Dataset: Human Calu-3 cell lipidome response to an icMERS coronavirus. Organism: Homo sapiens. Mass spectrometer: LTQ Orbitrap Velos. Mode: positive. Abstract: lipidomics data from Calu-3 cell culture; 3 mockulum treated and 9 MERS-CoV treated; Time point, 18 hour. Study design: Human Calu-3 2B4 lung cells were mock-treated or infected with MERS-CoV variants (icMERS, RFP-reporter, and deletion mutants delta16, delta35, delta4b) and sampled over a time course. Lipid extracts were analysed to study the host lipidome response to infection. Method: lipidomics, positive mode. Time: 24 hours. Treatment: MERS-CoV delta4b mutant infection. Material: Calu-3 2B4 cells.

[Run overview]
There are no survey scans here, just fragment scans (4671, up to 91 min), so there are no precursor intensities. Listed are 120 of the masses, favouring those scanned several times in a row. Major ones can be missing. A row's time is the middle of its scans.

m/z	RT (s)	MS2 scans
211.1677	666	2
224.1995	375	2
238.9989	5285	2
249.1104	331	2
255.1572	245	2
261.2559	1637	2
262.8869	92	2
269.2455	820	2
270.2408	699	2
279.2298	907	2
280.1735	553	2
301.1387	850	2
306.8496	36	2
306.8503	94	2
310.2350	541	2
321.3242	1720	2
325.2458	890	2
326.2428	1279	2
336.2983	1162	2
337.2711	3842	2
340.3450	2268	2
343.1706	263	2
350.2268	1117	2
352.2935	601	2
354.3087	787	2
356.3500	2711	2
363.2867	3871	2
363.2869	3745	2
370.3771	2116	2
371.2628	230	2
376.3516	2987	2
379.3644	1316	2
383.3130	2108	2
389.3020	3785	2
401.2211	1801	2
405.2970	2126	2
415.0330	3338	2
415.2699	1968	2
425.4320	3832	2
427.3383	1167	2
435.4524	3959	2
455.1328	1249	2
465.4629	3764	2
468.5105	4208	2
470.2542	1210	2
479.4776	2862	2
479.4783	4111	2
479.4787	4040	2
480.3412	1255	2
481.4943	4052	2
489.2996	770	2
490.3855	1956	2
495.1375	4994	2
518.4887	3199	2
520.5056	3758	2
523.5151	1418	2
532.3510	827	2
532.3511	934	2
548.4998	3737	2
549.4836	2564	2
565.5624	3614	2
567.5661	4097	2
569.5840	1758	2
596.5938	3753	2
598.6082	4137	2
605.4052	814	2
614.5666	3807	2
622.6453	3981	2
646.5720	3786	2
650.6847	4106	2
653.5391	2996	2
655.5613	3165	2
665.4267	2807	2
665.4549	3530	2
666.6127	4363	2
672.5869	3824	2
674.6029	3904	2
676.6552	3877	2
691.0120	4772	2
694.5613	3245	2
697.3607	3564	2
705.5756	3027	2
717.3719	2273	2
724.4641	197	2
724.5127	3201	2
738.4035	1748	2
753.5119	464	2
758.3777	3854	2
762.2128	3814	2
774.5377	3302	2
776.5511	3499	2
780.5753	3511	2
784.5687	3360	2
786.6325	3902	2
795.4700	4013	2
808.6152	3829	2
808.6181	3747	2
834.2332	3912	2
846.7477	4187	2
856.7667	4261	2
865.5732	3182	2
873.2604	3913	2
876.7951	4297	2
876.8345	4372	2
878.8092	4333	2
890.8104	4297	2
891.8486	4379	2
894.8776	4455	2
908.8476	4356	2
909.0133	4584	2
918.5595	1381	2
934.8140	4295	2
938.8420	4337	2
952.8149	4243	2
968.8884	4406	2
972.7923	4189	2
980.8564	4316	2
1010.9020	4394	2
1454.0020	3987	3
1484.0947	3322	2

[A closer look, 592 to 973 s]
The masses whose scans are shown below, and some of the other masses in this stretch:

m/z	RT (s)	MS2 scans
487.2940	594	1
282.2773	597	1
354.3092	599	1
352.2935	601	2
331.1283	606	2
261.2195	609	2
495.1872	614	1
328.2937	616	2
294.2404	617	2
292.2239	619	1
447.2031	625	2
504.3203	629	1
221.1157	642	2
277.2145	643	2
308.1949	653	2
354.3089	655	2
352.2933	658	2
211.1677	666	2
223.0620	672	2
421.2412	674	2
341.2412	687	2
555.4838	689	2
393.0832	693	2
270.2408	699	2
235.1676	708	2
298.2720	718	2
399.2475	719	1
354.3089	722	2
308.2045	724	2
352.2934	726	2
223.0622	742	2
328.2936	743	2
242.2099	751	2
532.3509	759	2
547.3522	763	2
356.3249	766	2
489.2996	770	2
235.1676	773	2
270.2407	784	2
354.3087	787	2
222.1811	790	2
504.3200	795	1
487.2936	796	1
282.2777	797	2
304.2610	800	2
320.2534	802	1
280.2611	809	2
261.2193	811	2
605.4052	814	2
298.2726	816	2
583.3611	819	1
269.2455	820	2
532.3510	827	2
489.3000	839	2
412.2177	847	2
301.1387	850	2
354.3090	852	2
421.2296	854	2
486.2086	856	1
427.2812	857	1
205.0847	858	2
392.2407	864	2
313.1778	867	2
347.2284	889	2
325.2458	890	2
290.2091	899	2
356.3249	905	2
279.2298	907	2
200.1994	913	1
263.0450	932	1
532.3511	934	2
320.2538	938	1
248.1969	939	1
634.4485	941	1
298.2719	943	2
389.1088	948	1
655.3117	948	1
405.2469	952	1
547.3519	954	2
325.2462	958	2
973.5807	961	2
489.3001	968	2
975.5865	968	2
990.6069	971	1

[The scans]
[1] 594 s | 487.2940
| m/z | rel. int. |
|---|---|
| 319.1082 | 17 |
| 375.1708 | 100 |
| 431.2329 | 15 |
Precursor loses C4H8 to 431.2329. [M+H]+ of C29H43O4P; best candidate, uncertain: CC(C)(C)c1cc2c(c(C(C)(C)C)c1)OP(=O)(O)Oc1c(cc(C(C)(C)C)cc1C(C)(C)C)C2.
Candidates for C29H43O4P [M+H]+, with the chance of each:
CC(C)(C)c1cc2c(c(C(C)(C)C)c1)OP(=O)(O)Oc1c(cc(C(C)(C)C)cc1C(C)(C)C)C2 (54%)
CC(C)(C)c1ccc2c(C(C)(C)C)c1Cc1c(C(C)(C)C)ccc(c1C(C)(C)C)OP(=O)(O)O2 (4%)
COP1(=O)Oc2c(cc(C(C)(C)C)cc2C(C)(C)C)-c2cc(C(C)(C)C)cc(C(C)(C)C)c2O1 (4%)
CC(C)(C)c1cc2c(c(C(C)(C)C)c1)Cc1c(cc(C(C)(C)C)cc1C(C)(C)C)OP(=O)(O)O2 (4%)
none of these (34%)

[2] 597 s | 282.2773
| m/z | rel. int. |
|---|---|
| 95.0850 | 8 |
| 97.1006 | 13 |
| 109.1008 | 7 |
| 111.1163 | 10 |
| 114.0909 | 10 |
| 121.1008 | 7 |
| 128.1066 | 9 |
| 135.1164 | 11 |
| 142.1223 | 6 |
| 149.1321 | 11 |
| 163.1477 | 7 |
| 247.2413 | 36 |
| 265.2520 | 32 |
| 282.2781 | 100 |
Precursor loses NH3 to 265.2520, H2O + NH3 to 247.2413. Tentatively the lipid FA 18:1 amide (C18H35NO, [M+H]+).

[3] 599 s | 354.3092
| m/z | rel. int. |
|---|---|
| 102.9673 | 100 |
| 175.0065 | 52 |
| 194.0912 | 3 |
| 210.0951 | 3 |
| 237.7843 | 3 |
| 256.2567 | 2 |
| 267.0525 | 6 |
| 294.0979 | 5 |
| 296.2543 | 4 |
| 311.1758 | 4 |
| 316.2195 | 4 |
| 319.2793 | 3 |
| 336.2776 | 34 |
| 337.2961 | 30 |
Likely siloxane background ion. This scan alone may not settle the call.

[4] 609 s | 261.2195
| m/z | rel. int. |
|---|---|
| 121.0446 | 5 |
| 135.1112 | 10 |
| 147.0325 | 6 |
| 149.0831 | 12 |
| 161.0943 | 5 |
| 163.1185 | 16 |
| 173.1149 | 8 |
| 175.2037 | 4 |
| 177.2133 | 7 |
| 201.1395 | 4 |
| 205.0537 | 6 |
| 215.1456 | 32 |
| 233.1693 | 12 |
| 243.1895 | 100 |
Ion formula C18H29O+; adduct and structure open. This scan alone may not settle the call. Some main peaks are unassigned, so the spectrum may be mixed.

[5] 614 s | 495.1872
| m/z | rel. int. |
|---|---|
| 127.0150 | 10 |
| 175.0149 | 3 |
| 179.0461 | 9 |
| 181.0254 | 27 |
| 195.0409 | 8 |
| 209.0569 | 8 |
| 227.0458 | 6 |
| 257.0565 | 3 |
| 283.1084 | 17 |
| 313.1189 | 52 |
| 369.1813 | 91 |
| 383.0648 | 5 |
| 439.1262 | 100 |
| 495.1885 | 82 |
Precursor loses C4H8 to 439.1262. Ranked ion formulas (unconfirmed): C21H37O9P2+ 0.79. The first would be C21H36O9P2 as [M+H]+.

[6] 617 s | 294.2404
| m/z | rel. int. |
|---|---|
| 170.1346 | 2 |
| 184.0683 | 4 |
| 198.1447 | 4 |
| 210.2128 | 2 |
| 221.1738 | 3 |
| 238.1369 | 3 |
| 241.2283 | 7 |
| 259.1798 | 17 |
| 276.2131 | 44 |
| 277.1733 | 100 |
Ion formula C18H32NO2+; adduct and structure open. This scan alone may not settle the call. Some main peaks are unassigned, so the spectrum may be mixed.

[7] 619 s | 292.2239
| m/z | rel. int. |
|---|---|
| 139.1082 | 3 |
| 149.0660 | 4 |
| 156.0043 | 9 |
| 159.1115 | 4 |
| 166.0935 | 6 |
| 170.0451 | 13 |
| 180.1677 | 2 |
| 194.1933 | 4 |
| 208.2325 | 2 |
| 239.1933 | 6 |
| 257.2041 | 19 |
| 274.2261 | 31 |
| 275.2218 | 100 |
Ion formula probably C18H30NO2+. This scan alone may not settle the call.

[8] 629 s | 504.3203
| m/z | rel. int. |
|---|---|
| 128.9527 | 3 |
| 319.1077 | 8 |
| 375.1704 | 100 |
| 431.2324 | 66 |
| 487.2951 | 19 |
Precursor loses NH3 to 487.2951. Ion formula probably C29H47NO4P+.
Candidates for C29H43O4P [M+NH4]+, with the chance of each:
CC(C)(C)c1cc2c(c(C(C)(C)C)c1)OP(=O)(O)Oc1c(cc(C(C)(C)C)cc1C(C)(C)C)C2 (47%)
none of these (53%)

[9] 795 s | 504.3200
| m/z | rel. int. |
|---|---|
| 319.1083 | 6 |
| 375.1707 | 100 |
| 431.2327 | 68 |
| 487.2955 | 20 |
Precursor loses NH3 to 487.2955. Fragments: 431.2327 C25H36O4P+, 375.1707 C21H28O4P+. Ion formula probably C29H47NO4P+.
Candidates for C29H43O4P [M+NH4]+, with the chance of each:
CC(C)(C)c1cc2c(c(C(C)(C)C)c1)OP(=O)(O)Oc1c(cc(C(C)(C)C)cc1C(C)(C)C)C2 (47%)
none of these (53%)

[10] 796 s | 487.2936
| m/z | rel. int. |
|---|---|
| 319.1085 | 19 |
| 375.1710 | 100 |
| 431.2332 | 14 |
Precursor loses C4H8 to 431.2332. [M+H]+ of C29H43O4P; best candidate, uncertain: CC(C)(C)c1cc2c(c(C(C)(C)C)c1)OP(=O)(O)Oc1c(cc(C(C)(C)C)cc1C(C)(C)C)C2.
Candidates for C29H43O4P [M+H]+, with the chance of each:
CC(C)(C)c1cc2c(c(C(C)(C)C)c1)OP(=O)(O)Oc1c(cc(C(C)(C)C)cc1C(C)(C)C)C2 (54%)
CC(C)(C)c1ccc2c(C(C)(C)C)c1Cc1c(C(C)(C)C)ccc(c1C(C)(C)C)OP(=O)(O)O2 (4%)
COP1(=O)Oc2c(cc(C(C)(C)C)cc2C(C)(C)C)-c2cc(C(C)(C)C)cc(C(C)(C)C)c2O1 (4%)
CC(C)(C)c1cc2c(c(C(C)(C)C)c1)Cc1c(cc(C(C)(C)C)cc1C(C)(C)C)OP(=O)(O)O2 (4%)
none of these (34%)

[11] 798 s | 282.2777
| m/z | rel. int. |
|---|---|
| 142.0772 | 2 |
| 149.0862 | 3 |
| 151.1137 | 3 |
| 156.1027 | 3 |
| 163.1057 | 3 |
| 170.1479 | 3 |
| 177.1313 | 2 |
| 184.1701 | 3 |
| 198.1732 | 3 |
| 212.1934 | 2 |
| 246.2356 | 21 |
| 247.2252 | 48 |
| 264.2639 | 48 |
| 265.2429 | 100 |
Ion formula C18H36NO+; adduct and structure open. This scan alone may not settle the call. Some main peaks are unassigned, so the spectrum may be mixed.

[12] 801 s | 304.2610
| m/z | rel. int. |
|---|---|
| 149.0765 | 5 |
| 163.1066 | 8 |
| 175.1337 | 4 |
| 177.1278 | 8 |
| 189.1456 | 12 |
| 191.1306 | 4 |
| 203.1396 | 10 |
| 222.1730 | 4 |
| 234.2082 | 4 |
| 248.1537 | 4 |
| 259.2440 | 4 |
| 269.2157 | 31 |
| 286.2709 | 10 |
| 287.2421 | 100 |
Ion formula C20H34NO+; adduct and structure open. This scan alone may not settle the call. Some main peaks are unassigned, so the spectrum may be mixed.

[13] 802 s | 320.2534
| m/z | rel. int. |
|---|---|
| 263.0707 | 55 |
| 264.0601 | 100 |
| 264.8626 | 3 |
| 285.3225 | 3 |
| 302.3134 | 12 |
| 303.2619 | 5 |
Ion formula probably C18H35NNaO2+. This ion alone may not settle the call.

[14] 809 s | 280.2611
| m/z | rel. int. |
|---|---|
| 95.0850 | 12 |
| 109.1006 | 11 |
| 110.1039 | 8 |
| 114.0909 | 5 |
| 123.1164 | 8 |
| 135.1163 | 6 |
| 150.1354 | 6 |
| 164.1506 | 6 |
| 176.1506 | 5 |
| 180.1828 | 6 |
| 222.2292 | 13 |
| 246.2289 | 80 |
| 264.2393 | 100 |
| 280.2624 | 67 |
Ion formula C18H34NO+; adduct and structure open. This scan alone may not settle the call. Some main peaks are unassigned, so the spectrum may be mixed.

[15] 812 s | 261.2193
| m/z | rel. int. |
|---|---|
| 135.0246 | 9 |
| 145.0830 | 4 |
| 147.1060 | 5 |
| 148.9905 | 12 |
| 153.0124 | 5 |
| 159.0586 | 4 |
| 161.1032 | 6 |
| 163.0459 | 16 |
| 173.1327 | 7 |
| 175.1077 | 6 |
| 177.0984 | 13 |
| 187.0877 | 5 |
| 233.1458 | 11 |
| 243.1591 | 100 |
Ion formula C18H29O+; adduct and structure open. This scan alone may not settle the call. Some main peaks are unassigned, so the spectrum may be mixed.

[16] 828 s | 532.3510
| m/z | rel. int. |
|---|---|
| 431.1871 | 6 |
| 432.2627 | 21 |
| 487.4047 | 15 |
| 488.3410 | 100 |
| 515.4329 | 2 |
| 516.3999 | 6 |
Ranked ion formulas (unconfirmed): C31H51NO4P+ 0.08.

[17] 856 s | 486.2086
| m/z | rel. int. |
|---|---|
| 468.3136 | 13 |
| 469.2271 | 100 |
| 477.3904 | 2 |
Ion formula probably C26H32NO8+. This scan alone may not settle the call. Some main peaks are unassigned, so the spectrum may be mixed.

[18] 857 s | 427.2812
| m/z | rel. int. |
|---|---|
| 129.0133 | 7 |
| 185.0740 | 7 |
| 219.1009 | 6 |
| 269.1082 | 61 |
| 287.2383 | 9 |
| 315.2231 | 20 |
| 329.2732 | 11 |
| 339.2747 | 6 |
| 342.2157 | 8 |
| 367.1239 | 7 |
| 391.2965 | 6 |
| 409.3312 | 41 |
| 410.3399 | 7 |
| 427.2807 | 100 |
Ion formula probably C27H39O4+. This scan alone may not settle the call. Some main peaks are unassigned, so the spectrum may be mixed.

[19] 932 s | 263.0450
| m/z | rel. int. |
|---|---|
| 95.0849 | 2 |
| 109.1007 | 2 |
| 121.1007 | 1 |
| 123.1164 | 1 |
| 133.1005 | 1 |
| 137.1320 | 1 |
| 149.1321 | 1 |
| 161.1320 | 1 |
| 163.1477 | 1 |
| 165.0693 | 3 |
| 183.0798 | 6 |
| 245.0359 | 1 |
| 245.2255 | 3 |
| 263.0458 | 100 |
Precursor loses H2O to 245.0359, HPO3 to 183.0798, H3PO4 to 165.0693.

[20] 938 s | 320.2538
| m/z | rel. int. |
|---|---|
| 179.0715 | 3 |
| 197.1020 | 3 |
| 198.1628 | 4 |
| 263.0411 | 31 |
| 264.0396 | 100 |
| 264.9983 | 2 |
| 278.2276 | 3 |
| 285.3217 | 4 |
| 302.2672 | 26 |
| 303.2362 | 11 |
Ion formula probably C18H35NNaO2+. This ion alone may not settle the call.

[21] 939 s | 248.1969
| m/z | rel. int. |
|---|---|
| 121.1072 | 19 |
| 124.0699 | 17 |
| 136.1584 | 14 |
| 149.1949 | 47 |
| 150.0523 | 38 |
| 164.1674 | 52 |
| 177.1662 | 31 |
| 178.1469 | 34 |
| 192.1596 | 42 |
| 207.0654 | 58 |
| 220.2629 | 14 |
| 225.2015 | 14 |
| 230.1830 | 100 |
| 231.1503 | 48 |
Ion formula probably C14H27NNaO+. This ion alone may not settle the call. Some main peaks are unassigned, so the spectrum may be mixed.

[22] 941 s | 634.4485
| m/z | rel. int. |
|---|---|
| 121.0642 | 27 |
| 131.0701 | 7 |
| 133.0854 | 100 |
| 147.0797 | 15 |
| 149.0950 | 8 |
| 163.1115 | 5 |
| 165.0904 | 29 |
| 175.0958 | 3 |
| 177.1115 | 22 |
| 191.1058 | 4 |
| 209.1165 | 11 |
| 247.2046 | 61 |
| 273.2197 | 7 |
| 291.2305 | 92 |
[M+NH4]+ of C33H60O10; best candidate, uncertain: Nonoxynol-9, CCCCCCCCCc1ccc(OCCOCCOCCOCCOCCOCCOCCOCCOCCO)cc1.
Candidates for C33H60O10 [M+NH4]+, with the chance of each:
Nonoxynol-9, CCCCCCCCCc1ccc(OCCOCCOCCOCCOCCOCCOCCOCCOCCO)cc1 (52%)
CCC(C)CCC(CC)c1ccc(OCCOCCOCCOCCOCCOCCOCCOCCOCCO)cc1 (7%)
CCC(C)CC(C)(CC)c1ccc(OCCOCCOCCOCCOCCOCCOCCOCCOCCO)cc1 (6%)
CCCCCCC(C)(C)c1ccc(OCCOCCOCCOCCOCCOCCOCCOCCOCCO)cc1 (5%)
none of these (30%)

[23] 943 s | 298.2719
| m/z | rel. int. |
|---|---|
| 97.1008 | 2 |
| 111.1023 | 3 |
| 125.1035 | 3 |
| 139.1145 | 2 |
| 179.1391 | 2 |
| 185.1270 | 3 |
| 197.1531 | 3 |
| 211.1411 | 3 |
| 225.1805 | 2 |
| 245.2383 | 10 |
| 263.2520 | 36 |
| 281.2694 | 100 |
Likely formula C18H35NO2 ([M+H]+, ion C18H36NO2+).

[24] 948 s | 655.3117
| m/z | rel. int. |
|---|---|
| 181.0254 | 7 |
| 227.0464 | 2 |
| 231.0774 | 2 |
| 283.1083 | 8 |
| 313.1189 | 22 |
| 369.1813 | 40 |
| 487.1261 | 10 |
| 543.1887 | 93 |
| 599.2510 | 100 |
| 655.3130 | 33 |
Precursor loses C4H8 to 599.2510. Ranked ion formulas (unconfirmed): C40H44N2NaO5+ 0.18.

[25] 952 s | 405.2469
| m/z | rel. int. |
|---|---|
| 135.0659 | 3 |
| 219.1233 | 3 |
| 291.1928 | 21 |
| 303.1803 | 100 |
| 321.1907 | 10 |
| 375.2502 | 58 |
Ranked ion formulas (unconfirmed): C21H33N4O4+ 0.40.

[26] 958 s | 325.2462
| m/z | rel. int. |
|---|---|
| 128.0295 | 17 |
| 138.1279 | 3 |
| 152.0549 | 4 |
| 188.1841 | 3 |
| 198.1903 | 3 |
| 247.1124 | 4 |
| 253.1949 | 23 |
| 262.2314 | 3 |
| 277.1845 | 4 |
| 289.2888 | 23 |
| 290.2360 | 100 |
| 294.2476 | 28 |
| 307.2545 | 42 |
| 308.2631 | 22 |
Ion formula probably C18H33N2O3+. This scan alone may not settle the call. Some main peaks are unassigned, so the spectrum may be mixed.

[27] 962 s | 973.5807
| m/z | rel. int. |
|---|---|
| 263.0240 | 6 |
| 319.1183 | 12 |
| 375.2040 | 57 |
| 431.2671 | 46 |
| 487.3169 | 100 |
Ion formula probably C58H87O8P2+. This scan alone may not settle the call.

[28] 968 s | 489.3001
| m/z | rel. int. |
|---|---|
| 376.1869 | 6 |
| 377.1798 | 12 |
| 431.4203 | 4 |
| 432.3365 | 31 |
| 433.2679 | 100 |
Ion formula probably C29H44O4P+. What was isolated is the M+2 isotope of that ion.

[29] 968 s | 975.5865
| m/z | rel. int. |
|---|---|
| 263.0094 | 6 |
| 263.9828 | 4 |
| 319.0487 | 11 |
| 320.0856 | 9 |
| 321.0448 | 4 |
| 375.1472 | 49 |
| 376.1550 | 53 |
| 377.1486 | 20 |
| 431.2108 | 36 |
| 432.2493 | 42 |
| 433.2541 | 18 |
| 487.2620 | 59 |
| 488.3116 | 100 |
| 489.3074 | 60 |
Ion formula probably C58H87O8P2+. What was isolated is the M+2 isotope of that ion.

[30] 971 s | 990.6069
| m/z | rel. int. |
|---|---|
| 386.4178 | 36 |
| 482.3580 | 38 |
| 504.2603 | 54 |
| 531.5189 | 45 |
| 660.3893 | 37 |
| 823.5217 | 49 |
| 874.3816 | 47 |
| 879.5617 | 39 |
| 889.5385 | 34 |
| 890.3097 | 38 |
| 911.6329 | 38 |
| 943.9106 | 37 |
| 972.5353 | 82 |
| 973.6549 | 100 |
Ion formula probably C58H90NO8P2+. This ion alone may not settle the call.

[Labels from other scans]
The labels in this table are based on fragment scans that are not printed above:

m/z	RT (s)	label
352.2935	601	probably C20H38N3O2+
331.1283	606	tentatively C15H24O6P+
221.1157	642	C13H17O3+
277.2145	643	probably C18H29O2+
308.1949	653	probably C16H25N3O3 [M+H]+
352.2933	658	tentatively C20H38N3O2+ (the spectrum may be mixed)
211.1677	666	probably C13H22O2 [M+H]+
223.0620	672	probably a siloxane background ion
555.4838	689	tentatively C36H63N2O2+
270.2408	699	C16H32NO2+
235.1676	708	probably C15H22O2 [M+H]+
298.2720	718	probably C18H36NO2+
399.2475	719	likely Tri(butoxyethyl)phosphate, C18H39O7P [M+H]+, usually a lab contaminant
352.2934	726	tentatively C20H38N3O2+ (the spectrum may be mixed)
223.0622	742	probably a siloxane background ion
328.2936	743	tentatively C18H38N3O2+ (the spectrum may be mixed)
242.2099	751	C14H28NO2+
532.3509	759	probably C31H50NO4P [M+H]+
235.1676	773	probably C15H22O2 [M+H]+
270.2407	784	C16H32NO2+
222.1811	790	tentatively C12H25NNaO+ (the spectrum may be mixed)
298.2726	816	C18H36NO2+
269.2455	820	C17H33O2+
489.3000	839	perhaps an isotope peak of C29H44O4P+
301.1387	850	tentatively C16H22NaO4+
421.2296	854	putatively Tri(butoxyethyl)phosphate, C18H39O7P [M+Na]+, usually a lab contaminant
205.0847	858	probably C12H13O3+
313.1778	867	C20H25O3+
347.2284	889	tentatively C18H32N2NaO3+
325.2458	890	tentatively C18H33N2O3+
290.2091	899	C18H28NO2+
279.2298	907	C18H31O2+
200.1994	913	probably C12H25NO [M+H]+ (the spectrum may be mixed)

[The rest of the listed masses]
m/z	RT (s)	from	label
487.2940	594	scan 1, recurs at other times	tentatively CC(C)(C)c1cc2c(c(C(C)(C)C)c1)OP(=O)(O)Oc1c(cc(C(C)(C)C)cc1C(C)(C)C)C2, C29H43O4P [M+H]+, usually a lab contaminant (perhaps background, or a peak's tail)
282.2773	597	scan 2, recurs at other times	tentatively FA 18:1 amide, C18H35NO [M+H]+, usually a lab contaminant (perhaps background, or a peak's tail)
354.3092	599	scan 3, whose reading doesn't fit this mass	unlabelled
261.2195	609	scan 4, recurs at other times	probably C18H29O+ (the spectrum may be mixed) (perhaps background, or a peak's tail)
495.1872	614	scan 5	unlabelled
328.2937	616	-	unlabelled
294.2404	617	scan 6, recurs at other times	probably C18H32NO2+ (the spectrum may be mixed) (perhaps background, or a peak's tail)
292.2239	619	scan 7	tentatively C18H30NO2+
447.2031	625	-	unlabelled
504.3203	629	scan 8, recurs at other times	tentatively C29H47NO4P+ (perhaps background, or a peak's tail)
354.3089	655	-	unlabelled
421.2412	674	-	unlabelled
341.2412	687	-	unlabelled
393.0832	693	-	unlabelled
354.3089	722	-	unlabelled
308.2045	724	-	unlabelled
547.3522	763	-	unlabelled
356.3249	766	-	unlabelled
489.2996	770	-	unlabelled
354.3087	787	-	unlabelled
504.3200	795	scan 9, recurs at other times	tentatively C29H47NO4P+ (perhaps background, or a peak's tail)
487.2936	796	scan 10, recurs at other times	tentatively CC(C)(C)c1cc2c(c(C(C)(C)C)c1)OP(=O)(O)Oc1c(cc(C(C)(C)C)cc1C(C)(C)C)C2, C29H43O4P [M+H]+, usually a lab contaminant (perhaps background, or a peak's tail)
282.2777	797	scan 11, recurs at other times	probably C18H36NO+ (the spectrum may be mixed) (perhaps background, or a peak's tail)
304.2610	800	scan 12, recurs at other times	probably C20H34NO+ (the spectrum may be mixed) (perhaps background, or a peak's tail)
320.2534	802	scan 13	tentatively C18H35NNaO2+
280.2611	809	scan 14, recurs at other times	probably C18H34NO+ (the spectrum may be mixed) (perhaps background, or a peak's tail)
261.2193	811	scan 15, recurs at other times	probably C18H29O+ (the spectrum may be mixed) (perhaps background, or a peak's tail)
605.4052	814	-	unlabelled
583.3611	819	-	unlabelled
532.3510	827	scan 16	unlabelled
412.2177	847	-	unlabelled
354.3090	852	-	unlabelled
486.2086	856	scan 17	tentatively C26H32NO8+ (the spectrum may be mixed)
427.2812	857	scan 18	tentatively C27H39O4+ (the spectrum may be mixed)
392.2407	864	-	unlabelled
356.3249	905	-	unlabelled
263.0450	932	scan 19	unlabelled
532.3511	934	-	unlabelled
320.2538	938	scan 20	tentatively C18H35NNaO2+
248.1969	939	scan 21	tentatively C14H27NNaO+ (the spectrum may be mixed)
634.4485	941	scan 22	tentatively Nonoxynol-9, C33H60O10 [M+NH4]+, usually a lab contaminant
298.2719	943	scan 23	probably C18H35NO2 [M+H]+
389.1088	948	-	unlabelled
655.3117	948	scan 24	unlabelled
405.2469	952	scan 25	unlabelled
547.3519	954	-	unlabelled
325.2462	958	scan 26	tentatively C18H33N2O3+ (the spectrum may be mixed)
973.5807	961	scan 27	tentatively C58H87O8P2+
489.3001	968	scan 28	perhaps an isotope peak of C29H44O4P+
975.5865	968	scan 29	perhaps an isotope peak of C58H87O8P2+
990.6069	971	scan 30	tentatively C58H90NO8P2+